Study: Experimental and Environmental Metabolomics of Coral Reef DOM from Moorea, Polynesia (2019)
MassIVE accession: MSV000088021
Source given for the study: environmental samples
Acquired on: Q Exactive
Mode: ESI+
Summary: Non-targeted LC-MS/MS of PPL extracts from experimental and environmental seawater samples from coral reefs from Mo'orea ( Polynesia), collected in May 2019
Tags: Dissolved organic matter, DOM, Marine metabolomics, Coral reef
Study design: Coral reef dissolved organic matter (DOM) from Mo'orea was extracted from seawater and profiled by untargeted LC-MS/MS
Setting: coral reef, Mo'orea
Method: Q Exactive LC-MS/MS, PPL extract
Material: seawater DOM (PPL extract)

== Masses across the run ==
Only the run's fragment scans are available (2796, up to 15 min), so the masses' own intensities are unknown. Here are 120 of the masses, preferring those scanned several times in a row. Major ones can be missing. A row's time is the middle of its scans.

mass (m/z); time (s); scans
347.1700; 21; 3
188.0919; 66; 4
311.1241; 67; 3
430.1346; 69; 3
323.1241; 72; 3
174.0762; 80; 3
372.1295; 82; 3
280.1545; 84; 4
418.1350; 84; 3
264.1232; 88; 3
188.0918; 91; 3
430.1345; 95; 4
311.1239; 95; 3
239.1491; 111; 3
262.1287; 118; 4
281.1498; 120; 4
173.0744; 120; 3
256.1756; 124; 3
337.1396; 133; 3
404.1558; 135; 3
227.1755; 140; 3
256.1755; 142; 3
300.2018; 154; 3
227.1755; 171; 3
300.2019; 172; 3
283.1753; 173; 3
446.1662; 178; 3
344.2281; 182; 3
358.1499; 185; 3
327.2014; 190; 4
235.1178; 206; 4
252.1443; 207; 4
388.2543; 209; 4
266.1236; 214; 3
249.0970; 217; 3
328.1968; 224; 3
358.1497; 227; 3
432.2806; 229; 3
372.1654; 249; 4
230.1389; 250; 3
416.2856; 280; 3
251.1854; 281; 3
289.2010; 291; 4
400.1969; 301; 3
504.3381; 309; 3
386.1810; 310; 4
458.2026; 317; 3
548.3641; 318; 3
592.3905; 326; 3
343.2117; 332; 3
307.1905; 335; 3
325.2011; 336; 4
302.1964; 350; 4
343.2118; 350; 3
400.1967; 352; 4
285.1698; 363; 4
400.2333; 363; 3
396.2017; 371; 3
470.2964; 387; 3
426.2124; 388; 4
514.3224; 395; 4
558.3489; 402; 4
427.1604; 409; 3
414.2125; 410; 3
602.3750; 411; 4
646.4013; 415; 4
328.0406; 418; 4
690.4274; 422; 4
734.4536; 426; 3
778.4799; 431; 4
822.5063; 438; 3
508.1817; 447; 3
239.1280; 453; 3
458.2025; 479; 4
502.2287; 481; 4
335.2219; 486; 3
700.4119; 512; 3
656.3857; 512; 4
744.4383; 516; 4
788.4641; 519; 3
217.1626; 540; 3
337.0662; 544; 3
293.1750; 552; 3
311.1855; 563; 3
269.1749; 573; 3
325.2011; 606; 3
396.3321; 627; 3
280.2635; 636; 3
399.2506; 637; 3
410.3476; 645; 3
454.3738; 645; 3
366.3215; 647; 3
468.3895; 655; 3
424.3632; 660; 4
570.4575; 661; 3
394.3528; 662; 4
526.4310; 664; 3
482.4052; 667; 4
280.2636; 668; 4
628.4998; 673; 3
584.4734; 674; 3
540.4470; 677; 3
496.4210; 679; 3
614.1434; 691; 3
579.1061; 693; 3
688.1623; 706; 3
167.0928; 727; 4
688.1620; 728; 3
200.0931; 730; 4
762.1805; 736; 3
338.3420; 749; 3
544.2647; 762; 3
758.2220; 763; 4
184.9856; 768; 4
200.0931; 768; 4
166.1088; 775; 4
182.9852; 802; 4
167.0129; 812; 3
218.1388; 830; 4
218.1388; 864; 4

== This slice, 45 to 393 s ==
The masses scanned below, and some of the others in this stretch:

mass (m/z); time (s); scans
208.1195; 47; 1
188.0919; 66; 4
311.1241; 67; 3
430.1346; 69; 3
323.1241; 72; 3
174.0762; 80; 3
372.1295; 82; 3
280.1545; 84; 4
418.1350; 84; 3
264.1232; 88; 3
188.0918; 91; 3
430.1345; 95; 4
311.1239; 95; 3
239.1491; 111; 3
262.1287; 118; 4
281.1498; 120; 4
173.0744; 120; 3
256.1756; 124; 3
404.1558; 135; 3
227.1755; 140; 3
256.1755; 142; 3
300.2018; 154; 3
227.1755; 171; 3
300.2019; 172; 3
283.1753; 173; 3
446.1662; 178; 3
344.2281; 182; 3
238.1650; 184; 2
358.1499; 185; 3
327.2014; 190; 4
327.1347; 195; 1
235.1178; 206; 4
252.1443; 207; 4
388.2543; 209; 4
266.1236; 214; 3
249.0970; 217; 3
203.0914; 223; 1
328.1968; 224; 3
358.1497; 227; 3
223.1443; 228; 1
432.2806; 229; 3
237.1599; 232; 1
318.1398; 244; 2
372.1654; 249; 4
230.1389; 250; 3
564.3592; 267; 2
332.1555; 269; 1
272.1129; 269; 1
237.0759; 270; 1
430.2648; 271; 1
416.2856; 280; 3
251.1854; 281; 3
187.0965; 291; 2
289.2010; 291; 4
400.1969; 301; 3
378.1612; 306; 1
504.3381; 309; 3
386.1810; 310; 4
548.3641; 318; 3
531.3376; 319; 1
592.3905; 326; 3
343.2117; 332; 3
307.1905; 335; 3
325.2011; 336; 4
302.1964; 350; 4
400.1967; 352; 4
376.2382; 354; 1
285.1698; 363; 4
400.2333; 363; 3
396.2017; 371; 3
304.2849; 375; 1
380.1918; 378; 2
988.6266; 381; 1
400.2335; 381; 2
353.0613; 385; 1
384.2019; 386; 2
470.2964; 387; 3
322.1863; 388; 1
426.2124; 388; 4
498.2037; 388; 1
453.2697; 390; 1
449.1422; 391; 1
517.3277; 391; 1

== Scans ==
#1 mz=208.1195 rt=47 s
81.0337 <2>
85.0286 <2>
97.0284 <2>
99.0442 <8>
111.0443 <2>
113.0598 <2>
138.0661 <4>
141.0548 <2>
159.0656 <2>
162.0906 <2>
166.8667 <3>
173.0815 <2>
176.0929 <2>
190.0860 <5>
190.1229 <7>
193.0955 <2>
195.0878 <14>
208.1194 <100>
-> Tentative composition C9H14N5O+. This spectrum alone may not be enough to confirm it.

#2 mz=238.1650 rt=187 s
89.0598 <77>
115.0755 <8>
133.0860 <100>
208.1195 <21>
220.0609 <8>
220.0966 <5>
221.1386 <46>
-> Composition C10H24NO5+; not identified further. Estimated probability 1.00. Likely class: Organooxygen compounds.
Annotated peaks: 221.1386 C10H21O5+; 133.0860 C6H13O3+; 115.0755 C6H11O2+; 89.0598 C4H9O2+

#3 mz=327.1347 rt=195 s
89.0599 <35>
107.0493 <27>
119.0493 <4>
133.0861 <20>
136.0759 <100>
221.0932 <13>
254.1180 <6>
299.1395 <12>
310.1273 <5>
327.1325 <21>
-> Ion C18H19N2O4+, likely [M+H]+ of C18H18N2O4; structure open. Estimated probability 0.97. Likely class: Carboxylic acids and derivatives.
Annotated peaks: 327.1325 C18H19N2O4+ precursor; 299.1395 C17H19N2O3+; 254.1180 C16H16NO2+; 221.0932 C11H13N2O3+; 136.0759 C8H10NO+; 119.0493 C8H7O+; 107.0493 C7H7O+
Structure candidates for C18H18N2O4 [M+H]+, most likely first: O=C1NC(Cc2ccc(O)cc2)C(=O)NC1Cc1ccc(O)cc1: 0.50; something else: 0.50

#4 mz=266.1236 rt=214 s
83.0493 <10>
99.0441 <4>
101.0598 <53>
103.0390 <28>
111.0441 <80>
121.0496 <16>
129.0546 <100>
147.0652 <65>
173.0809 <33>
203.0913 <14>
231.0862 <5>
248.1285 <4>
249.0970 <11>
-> Composition C10H20NO7+; not identified further. Estimated probability 1.00.
Annotated peaks: 249.0970 C10H17O7+; 231.0862 C10H15O6+; 203.0913 C9H15O5+; 173.0809 C8H13O4+; 147.0652 C6H11O4+; 129.0546 C6H9O3+; 121.0496 C4H9O4+; 111.0441 C6H7O2+; 103.0390 C4H7O3+; 101.0598 C5H9O2+; 99.0441 C5H7O2+; 83.0493 C5H7O+

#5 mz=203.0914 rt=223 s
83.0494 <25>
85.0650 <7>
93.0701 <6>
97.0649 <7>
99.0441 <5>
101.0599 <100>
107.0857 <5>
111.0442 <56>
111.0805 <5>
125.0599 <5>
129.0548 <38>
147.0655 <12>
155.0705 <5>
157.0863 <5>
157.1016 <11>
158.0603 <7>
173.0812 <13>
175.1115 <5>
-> Composition C9H15O5+; not identified further. Estimated probability 1.00.
Annotated peaks: 173.0812 C8H13O4+; 157.0863 C8H13O3+; 155.0705 C8H11O3+; 147.0655 C6H11O4+; 129.0548 C6H9O3+; 125.0599 C7H9O2+; 111.0805 C7H11O+; 111.0442 C6H7O2+; 107.0857 C8H11+; 101.0599 C5H9O2+; 99.0441 C5H7O2+; 97.0649 C6H9O+; 93.0701 C7H9+; 85.0650 C5H9O+; 83.0494 C5H7O+
Structure candidates, most likely first: 6-(2,3-dihydroxypropoxy)-6-oxohexanoic acid, O=C(O)CCCCC(=O)OCC(O)CO as [M+H-H2O]+: 0.09; 6-(oxiran-2-ylmethoxy)-6-oxohexanoic acid, O=C(O)CCCCC(=O)OCC1CO1 as [M+H]+: 0.03; O=C1CCCCC(=O)OCC(O)CO1 as [M+H]+ (in silico): 0.03; something else: 0.85

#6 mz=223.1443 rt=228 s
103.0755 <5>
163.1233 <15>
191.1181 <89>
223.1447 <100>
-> Composition C12H19N2O2+; not identified further. Estimated probability 0.99.
Annotated peaks: 223.1447 C12H19N2O2+ precursor; 191.1181 C11H15N2O+; 163.1233 C10H15N2+; 103.0755 C5H11O2+

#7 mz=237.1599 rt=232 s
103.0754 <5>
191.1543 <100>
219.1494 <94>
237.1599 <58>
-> Ion C13H21N2O2+, likely [M+H]+ of C13H20N2O2; structure open. Estimated probability 0.78.
Annotated peaks: 237.1599 C13H21N2O2+ precursor; 219.1494 C13H19N2O+; 191.1543 C12H19N2+; 103.0754 C5H11O2+

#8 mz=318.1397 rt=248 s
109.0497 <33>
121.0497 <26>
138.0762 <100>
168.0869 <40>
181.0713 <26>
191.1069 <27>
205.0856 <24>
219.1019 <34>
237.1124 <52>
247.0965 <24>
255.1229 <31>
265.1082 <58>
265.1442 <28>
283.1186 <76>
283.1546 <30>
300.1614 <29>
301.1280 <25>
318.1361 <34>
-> Precursor loses C6H12O6 to 138.0762. Fragments with one fitting formula: 121.0497 C4H9O4+, 109.0497 C3H9O4+. No formula scored well. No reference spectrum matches.

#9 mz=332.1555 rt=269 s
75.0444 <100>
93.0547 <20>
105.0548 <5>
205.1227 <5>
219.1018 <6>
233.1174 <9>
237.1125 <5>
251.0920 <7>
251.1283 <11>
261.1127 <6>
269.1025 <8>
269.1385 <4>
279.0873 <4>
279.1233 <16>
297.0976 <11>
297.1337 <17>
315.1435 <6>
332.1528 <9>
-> Ion C11H26NO10+, likely [M+NH4]+ of C11H22O10; structure open. Estimated probability 0.74.
Annotated peaks: 332.1528 C11H26NO10+ precursor; 105.0548 C4H9O3+; 93.0547 C3H9O3+; 75.0444 C3H7O2+

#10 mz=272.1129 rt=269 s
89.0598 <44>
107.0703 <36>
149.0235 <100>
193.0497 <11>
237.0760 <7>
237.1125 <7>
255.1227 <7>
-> Tentatively 2-[2-(2-hydroxyethoxy)ethoxycarbonyl]benzoic acid, O=C(O)c1ccccc1C(=O)OCCOCCO (C12H14O6, [M+NH4]+). Estimated probability 0.64. Likely class: Benzene and substituted derivatives.
Annotated peaks: 237.0760 C12H13O5+; 193.0497 C10H9O4+; 149.0235 C8H5O3+; 107.0703 C4H11O3+; 89.0598 C4H9O2+
Structure candidates for C12H14O6 [M+NH4]+, most likely first: 2-[2-(2-hydroxyethoxy)ethoxycarbonyl]benzoic acid, O=C(O)c1ccccc1C(=O)OCCOCCO: 0.64; something else: 0.36

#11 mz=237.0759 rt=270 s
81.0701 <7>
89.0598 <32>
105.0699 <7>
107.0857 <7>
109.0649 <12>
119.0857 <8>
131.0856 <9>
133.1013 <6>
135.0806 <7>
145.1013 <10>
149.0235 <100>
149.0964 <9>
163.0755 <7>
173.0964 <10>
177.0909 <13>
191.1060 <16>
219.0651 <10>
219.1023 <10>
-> Comes out with scan 10, and the two masses fit one molecule, C12H14O6, as [M+NH4]+ there and [M+H-H2O]+ here. The ion is then C12H13O5+.
Annotated peaks: 219.0651 C12H11O4+; 163.0755 C10H11O2+; 149.0964 C10H13O+; 149.0235 C8H5O3+; 135.0806 C9H11O+; 131.0856 C10H11+; 119.0857 C9H11+; 109.0649 C7H9O+; 107.0857 C8H11+; 105.0699 C8H9+; 89.0598 C4H9O2+; 81.0701 C6H9+

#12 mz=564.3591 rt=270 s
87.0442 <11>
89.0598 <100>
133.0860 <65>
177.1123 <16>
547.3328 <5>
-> C24H50O13, seen as [M+NH4]+. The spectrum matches dodecaethylene glycol, OCCOCCOCCOCCOCCOCCOCCOCCOCCOCCOCCOCCO (MSI level 2). Compound class: Organic oxygen compounds > Organooxygen compounds.
Annotated peaks: 547.3328 C24H51O13+; 177.1123 C8H17O4+ (piece *CCOCCOCCOCCO); 133.0860 C6H13O3+ (piece *CCOCCOCCO); 89.0598 C4H9O2+ (piece *CCOCCO); 87.0442 C4H7O2+

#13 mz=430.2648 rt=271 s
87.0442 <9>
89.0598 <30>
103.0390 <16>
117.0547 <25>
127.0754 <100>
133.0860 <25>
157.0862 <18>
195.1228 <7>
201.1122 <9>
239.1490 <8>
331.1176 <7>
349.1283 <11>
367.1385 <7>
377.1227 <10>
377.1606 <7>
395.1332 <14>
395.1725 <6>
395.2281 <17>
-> Ion C18H40NO10+, likely [M+NH4]+ of C18H36O10; structure open. Estimated probability 0.96.
Annotated peaks: 395.2281 C18H35O9+; 239.1490 C10H23O6+; 201.1122 C10H17O4+; 195.1228 C8H19O5+; 157.0862 C8H13O3+; 133.0860 C6H13O3+; 127.0754 C7H11O2+; 117.0547 C5H9O3+; 103.0390 C4H7O3+; 89.0598 C4H9O2+; 87.0442 C4H7O2+

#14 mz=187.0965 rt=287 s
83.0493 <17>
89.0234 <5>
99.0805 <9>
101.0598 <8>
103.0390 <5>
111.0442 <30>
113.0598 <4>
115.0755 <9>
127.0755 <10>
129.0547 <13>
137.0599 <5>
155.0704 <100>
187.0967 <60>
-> Ion C9H15O4+, likely [M+H]+ of C9H14O4; structure open. Estimated probability 0.75.
Annotated peaks: 187.0967 C9H15O4+ precursor; 155.0704 C8H11O3+; 137.0599 C8H9O2+; 129.0547 C6H9O3+; 127.0755 C7H11O2+; 115.0755 C6H11O2+; 113.0598 C6H9O2+; 111.0442 C6H7O2+; 103.0390 C4H7O3+; 101.0598 C5H9O2+; 99.0805 C6H11O+; 89.0234 C3H5O3+; 83.0493 C5H7O+

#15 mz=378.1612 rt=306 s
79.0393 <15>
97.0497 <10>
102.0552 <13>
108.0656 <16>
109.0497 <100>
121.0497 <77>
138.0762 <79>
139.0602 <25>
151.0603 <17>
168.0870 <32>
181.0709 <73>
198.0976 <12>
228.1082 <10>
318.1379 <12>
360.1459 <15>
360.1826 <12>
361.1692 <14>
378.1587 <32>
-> Level 4: C12H28NO12+.
Annotated peaks: 378.1587 C12H28NO12+ precursor; 228.1082 C7H18NO7+; 198.0976 C6H16NO6+; 181.0709 C6H13O6+; 168.0870 C5H14NO5+; 151.0603 C5H11O5+; 139.0602 C4H11O5+; 121.0497 C4H9O4+; 109.0497 C3H9O4+; 79.0393 C2H7O3+

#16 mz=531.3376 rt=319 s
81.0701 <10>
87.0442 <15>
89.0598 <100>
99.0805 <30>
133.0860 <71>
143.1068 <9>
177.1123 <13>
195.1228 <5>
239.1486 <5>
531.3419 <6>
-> Composition C24H51O12+; not identified further. Estimated probability 0.98.
Annotated peaks: 531.3419 C24H51O12+ precursor; 239.1486 C10H23O6+; 195.1228 C8H19O5+; 177.1123 C8H17O4+; 143.1068 C8H15O2+; 133.0860 C6H13O3+; 99.0805 C6H11O+; 89.0598 C4H9O2+; 87.0442 C4H7O2+; 81.0701 C6H9+

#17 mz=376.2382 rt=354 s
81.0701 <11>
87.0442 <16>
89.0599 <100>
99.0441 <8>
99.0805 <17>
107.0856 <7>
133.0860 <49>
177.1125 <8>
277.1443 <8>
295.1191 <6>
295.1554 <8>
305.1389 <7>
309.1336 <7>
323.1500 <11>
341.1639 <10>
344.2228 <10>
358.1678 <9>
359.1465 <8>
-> Fragments with one fitting formula: 133.0860 C6H13O3+, 107.0856 C8H11+, 99.0805 C6H11O+, 99.0441 C5H7O2+, 89.0599 C4H9O2+, 87.0442 C4H7O2+, 81.0701 C6H9+. Commonly read as 133.0860 (polyethylene glycol unit), 89.0599 (polyethylene glycol unit), though other structures fit. No formula scored well. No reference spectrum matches.

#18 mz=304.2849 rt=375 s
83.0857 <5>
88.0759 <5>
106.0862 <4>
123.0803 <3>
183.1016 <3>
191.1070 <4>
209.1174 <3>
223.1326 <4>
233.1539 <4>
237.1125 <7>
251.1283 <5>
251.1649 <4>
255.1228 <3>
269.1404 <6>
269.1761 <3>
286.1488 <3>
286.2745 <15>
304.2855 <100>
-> Tentative composition C17H38NO3+.

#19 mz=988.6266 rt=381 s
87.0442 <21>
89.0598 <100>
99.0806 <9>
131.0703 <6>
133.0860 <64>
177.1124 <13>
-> Tentative composition C44H94NO22+. Estimated probability 0.52.
Annotated peaks: 177.1124 C8H17O4+; 133.0860 C6H13O3+; 131.0703 C6H11O3+; 99.0806 C6H11O+; 89.0598 C4H9O2+; 87.0442 C4H7O2+
Structure candidates for C44H90O22 [M+NH4]+, most likely first: OCCOCCOCCOCCOCCOCCOCCOCCOCCOCCOCCCCOCCOCCOCCOCCOCCOCCOCCOCCOCCOCCO: 0.08; CCOCCOCCOCCOCCOCCOCCOCCOCCOCCOCCOCCOCCOCCOCCOCCOCCOCCOCCOCCOCCOCCO (in silico): 0.08; something else: 0.84

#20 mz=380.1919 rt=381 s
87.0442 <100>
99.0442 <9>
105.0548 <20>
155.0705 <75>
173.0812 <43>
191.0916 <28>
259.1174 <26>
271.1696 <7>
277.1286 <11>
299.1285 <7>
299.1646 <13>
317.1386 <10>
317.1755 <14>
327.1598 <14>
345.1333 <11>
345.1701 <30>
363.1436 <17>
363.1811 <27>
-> Tentatively CC(O)CC(=O)OC(C)CC(=O)OC(C)CC(=O)OC(C)CC(=O)O (C16H26O9, [M+NH4]+). Estimated probability 0.68. Likely class: Carboxylic acids and derivatives.
Annotated peaks: 277.1286 C12H21O7+; 259.1174 C12H19O6+; 191.0916 C8H15O5+; 173.0812 C8H13O4+; 155.0705 C8H11O3+; 105.0548 C4H9O3+; 99.0442 C5H7O2+; 87.0442 C4H7O2+
Structure candidates for C16H26O9 [M+NH4]+, most likely first: CC(O)CC(=O)OC(C)CC(=O)OC(C)CC(=O)OC(C)CC(=O)O: 0.68; something else: 0.32

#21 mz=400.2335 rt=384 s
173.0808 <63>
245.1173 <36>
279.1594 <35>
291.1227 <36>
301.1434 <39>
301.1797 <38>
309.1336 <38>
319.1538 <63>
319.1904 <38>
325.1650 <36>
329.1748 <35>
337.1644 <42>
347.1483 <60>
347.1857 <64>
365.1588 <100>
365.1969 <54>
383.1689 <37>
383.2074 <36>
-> Composition C20H34NO7+; not identified further. Estimated probability 0.91.
Annotated peaks: 383.2074 C20H31O7+; 365.1969 C20H29O6+; 347.1857 C20H27O5+; 337.1644 C18H25O6+; 329.1748 C20H25O4+; 325.1650 C17H25O6+; 319.1904 C19H27O4+; 319.1538 C18H23O5+; 301.1797 C19H25O3+; 301.1434 C18H21O4+; 279.1594 C16H23O4+; 173.0808 C8H13O4+

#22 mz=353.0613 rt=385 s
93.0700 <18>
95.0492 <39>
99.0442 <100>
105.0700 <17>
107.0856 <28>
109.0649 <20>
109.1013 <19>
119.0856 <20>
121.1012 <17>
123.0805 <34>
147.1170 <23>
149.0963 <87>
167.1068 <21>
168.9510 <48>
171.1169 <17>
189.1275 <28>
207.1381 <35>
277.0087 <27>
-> Fragments with one fitting formula: 149.0963 C10H13O+, 147.1170 C11H15+, 123.0805 C8H11O+, 121.1012 C9H13+, 119.0856 C9H11+, 109.1013 C8H13+, 109.0649 C7H9O+, 107.0856 C8H11+, 105.0700 C8H9+, 99.0442 C5H7O2+, 95.0492 C6H7O+, 93.0700 C7H9+. Ranked ion formulas (unconfirmed): C18H18KO3S+ 0.08. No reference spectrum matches.

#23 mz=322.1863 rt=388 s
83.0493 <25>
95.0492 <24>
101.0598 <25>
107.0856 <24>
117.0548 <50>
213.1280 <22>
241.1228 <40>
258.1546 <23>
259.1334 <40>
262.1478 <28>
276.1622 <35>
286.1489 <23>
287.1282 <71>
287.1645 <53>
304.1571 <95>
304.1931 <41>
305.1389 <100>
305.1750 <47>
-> Tentative composition C14H28NO7+. A better scan would help confirm this. Much of the strong signal is not assigned to this ion.

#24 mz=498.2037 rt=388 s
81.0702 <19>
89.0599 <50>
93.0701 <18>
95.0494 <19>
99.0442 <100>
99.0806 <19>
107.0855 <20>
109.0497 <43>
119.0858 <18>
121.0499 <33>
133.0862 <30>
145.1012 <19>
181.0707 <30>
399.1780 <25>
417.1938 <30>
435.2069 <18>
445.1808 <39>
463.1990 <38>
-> Fragments with one fitting formula: 145.1012 C11H13+, 133.0862 C6H13O3+, 121.0499 C4H9O4+, 119.0858 C9H11+, 109.0497 C3H9O4+, 107.0855 C8H11+, 99.0806 C6H11O+, 99.0442 C5H7O2+, 95.0494 C6H7O+, 93.0701 C7H9+, 89.0599 C4H9O2+, 81.0702 C6H9+. Commonly read as 133.0862 (polyethylene glycol unit), 89.0599 (polyethylene glycol unit), though other structures fit. No formula scored well. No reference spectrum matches.

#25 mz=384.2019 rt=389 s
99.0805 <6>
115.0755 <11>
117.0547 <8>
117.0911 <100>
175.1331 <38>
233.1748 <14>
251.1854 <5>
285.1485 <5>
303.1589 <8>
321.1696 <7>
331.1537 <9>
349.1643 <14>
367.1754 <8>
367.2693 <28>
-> Ion C19H30NO7+, likely [M+NH4]+ of C19H26O7; structure open. Estimated probability 0.89.
Annotated peaks: 367.1754 C19H27O7+; 349.1643 C19H25O6+; 331.1537 C19H23O5+; 321.1696 C18H25O5+; 303.1589 C18H23O4+; 285.1485 C18H21O3+; 233.1748 C12H25O4+; 175.1331 C9H19O3+; 117.0911 C6H13O2+; 117.0547 C5H9O3+; 115.0755 C6H11O2+; 99.0805 C6H11O+

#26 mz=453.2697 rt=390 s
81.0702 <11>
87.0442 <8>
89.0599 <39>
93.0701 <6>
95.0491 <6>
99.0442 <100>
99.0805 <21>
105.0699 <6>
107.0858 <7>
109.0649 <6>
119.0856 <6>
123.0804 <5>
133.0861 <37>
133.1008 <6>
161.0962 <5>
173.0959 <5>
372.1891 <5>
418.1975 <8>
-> Tentative composition C21H41O10+. This ion alone may not settle the call. Estimated probability 0.88.
Annotated peaks: 173.0959 C12H13O+; 161.0962 C11H13O+; 133.1008 C10H13+; 133.0861 C6H13O3+; 123.0804 C8H11O+; 119.0856 C9H11+; 109.0649 C7H9O+; 107.0858 C8H11+; 105.0699 C8H9+; 99.0805 C6H11O+; 99.0442 C5H7O2+; 95.0491 C6H7O+; 93.0701 C7H9+; 89.0599 C4H9O2+; 87.0442 C4H7O2+; 81.0702 C6H9+

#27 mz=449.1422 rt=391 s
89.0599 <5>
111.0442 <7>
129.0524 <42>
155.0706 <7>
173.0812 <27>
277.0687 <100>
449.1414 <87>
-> Ion C20H26NaO10+, likely [M+Na]+ of C20H26O10; structure open. Estimated probability 0.83.
Annotated peaks: 449.1414 C20H26NaO10+ precursor; 277.0687 C12H14NaO6+; 173.0812 C8H13O4+; 155.0706 C8H11O3+; 129.0524 C4H10NaO3+; 111.0442 C6H7O2+; 89.0599 C4H9O2+

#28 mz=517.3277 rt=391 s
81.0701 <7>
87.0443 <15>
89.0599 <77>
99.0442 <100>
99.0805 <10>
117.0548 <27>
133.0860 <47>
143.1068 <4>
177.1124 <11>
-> Fragments with one fitting formula: 133.0860 C6H13O3+, 117.0548 C5H9O3+, 99.0805 C6H11O+, 99.0442 C5H7O2+, 89.0599 C4H9O2+, 87.0443 C4H7O2+, 81.0701 C6H9+. Commonly read as 133.0860 (polyethylene glycol unit), 89.0599 (polyethylene glycol unit), though other structures fit. No formula scored well. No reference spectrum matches.

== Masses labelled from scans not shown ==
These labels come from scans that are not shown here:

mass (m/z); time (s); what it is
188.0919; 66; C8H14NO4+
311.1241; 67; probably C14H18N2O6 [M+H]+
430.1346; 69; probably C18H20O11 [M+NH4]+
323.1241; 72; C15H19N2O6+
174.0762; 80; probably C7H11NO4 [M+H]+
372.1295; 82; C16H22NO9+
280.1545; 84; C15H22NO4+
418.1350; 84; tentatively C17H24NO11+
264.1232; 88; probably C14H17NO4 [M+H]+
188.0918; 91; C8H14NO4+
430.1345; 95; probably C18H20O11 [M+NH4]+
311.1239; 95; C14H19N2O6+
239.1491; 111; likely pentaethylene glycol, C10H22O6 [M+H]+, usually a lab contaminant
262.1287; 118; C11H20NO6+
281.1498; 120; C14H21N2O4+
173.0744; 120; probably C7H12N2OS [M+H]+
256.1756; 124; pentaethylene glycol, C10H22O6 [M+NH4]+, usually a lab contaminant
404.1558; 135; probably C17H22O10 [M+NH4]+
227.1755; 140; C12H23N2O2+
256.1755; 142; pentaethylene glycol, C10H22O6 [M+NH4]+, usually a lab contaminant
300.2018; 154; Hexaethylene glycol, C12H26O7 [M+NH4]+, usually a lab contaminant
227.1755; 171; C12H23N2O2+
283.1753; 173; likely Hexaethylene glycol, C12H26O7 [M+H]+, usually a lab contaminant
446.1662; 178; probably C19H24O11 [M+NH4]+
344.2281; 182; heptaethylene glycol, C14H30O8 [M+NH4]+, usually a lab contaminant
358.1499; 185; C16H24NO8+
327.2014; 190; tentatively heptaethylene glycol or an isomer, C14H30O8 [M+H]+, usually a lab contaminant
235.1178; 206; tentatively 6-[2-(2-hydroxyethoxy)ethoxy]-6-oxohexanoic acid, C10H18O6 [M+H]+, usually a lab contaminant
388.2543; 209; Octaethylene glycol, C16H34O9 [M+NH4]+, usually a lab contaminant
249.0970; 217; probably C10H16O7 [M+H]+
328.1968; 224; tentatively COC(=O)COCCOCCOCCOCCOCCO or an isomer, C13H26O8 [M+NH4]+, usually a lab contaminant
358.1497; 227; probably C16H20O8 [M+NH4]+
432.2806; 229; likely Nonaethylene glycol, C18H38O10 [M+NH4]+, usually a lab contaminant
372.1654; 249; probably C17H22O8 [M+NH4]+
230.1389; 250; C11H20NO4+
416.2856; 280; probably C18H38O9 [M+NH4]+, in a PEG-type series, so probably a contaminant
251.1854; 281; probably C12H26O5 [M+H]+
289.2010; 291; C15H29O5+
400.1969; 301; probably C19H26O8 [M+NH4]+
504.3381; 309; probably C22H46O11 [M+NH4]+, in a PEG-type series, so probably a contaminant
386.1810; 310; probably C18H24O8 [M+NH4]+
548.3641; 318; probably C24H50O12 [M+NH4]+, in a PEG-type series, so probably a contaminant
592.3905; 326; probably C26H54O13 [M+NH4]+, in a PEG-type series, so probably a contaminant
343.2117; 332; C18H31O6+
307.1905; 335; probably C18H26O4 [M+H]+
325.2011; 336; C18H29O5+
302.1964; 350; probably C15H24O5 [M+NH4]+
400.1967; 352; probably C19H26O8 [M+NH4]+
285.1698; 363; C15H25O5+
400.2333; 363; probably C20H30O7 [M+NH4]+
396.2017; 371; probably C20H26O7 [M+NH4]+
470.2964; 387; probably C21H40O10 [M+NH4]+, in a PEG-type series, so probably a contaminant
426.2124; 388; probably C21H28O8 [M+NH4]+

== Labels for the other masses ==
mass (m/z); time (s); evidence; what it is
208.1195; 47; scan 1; tentatively C9H14N5O+
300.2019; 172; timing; probably [M+NH4]+ of the molecule that gives 283.1753 (likely Hexaethylene glycol), usually a lab contaminant
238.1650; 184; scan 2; C10H24NO5+
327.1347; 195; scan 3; probably C18H18N2O4 [M+H]+
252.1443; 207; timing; probably [M+NH4]+ of the molecule that gives 235.1178 (C10H18O6), usually a lab contaminant
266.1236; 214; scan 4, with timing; probably [M+NH4]+ of the molecule that gives 249.0970 (C10H16O7)
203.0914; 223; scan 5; C9H15O5+
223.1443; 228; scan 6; C12H19N2O2+
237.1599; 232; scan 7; probably C13H20N2O2 [M+H]+
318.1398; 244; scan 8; unassigned
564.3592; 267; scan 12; putatively dodecaethylene glycol, C24H50O13 [M+NH4]+, usually a lab contaminant
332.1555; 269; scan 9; probably C11H22O10 [M+NH4]+
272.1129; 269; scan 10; tentatively 2-[2-(2-hydroxyethoxy)ethoxycarbonyl]benzoic acid, C12H14O6 [M+NH4]+, usually a lab contaminant
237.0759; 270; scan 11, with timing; probably [M+H-H2O]+ of the molecule that gives 272.1129 (C12H14O6), usually a lab contaminant
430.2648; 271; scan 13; probably C18H36O10 [M+NH4]+, in a PEG-type series, so probably a contaminant
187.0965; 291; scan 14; probably C9H14O4 [M+H]+
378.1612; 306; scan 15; C12H28NO12+
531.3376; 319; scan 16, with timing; probably [M+H]+ of the molecule that gives 548.3641 (C24H50O12), in a PEG-type series, so probably a contaminant
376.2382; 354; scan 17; unassigned
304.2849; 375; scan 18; tentatively C17H38NO3+
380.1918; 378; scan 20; tentatively CC(O)CC(=O)OC(C)CC(=O)OC(C)CC(=O)OC(C)CC(=O)O, C16H26O9 [M+NH4]+
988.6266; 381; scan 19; tentatively C44H94NO22+, in a PEG-type series, so probably a contaminant
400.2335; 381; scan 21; C20H34NO7+
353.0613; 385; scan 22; unassigned
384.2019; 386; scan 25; probably C19H26O7 [M+NH4]+
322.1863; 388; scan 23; tentatively C14H28NO7+ (the spectrum may be mixed)
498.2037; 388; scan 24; unassigned
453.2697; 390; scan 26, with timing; probably [M+H]+ of the molecule that gives 470.2964 (C21H40O10), in a PEG-type series, so probably a contaminant
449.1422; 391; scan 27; probably C20H26O10 [M+Na]+
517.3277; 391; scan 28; unassigned

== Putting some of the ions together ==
- At 173 s, 2 masses probably come from one molecule, likely Hexaethylene glycol (C12H26O7), usually a lab contaminant: 283.1753 [M+H]+ and 300.2019 [M+NH4]+.
- At 206 s, 2 masses probably come from one molecule, tentatively 6-[2-(2-hydroxyethoxy)ethoxy]-6-oxohexanoic acid (C10H18O6), usually a lab contaminant: 235.1178 [M+H]+ and 252.1443 [M+NH4]+.
- At 217 s, 2 masses probably come from one molecule, C10H16O7: 249.0970 [M+H]+ and 266.1236 [M+NH4]+.
- At 269 s, 2 masses probably come from one molecule, tentatively 2-[2-(2-hydroxyethoxy)ethoxycarbonyl]benzoic acid (C12H14O6), usually a lab contaminant: 272.1129 [M+NH4]+ and 237.0759 [M+H-H2O]+.
- At 318 s, 2 masses probably come from one molecule, C24H50O12, in a PEG-type series, so probably a contaminant: 548.3641 [M+NH4]+ and 531.3376 [M+H]+.
- At 387 s, 2 masses probably come from one molecule, C21H40O10, in a PEG-type series, so probably a contaminant: 470.2964 [M+NH4]+ and 453.2697 [M+H]+.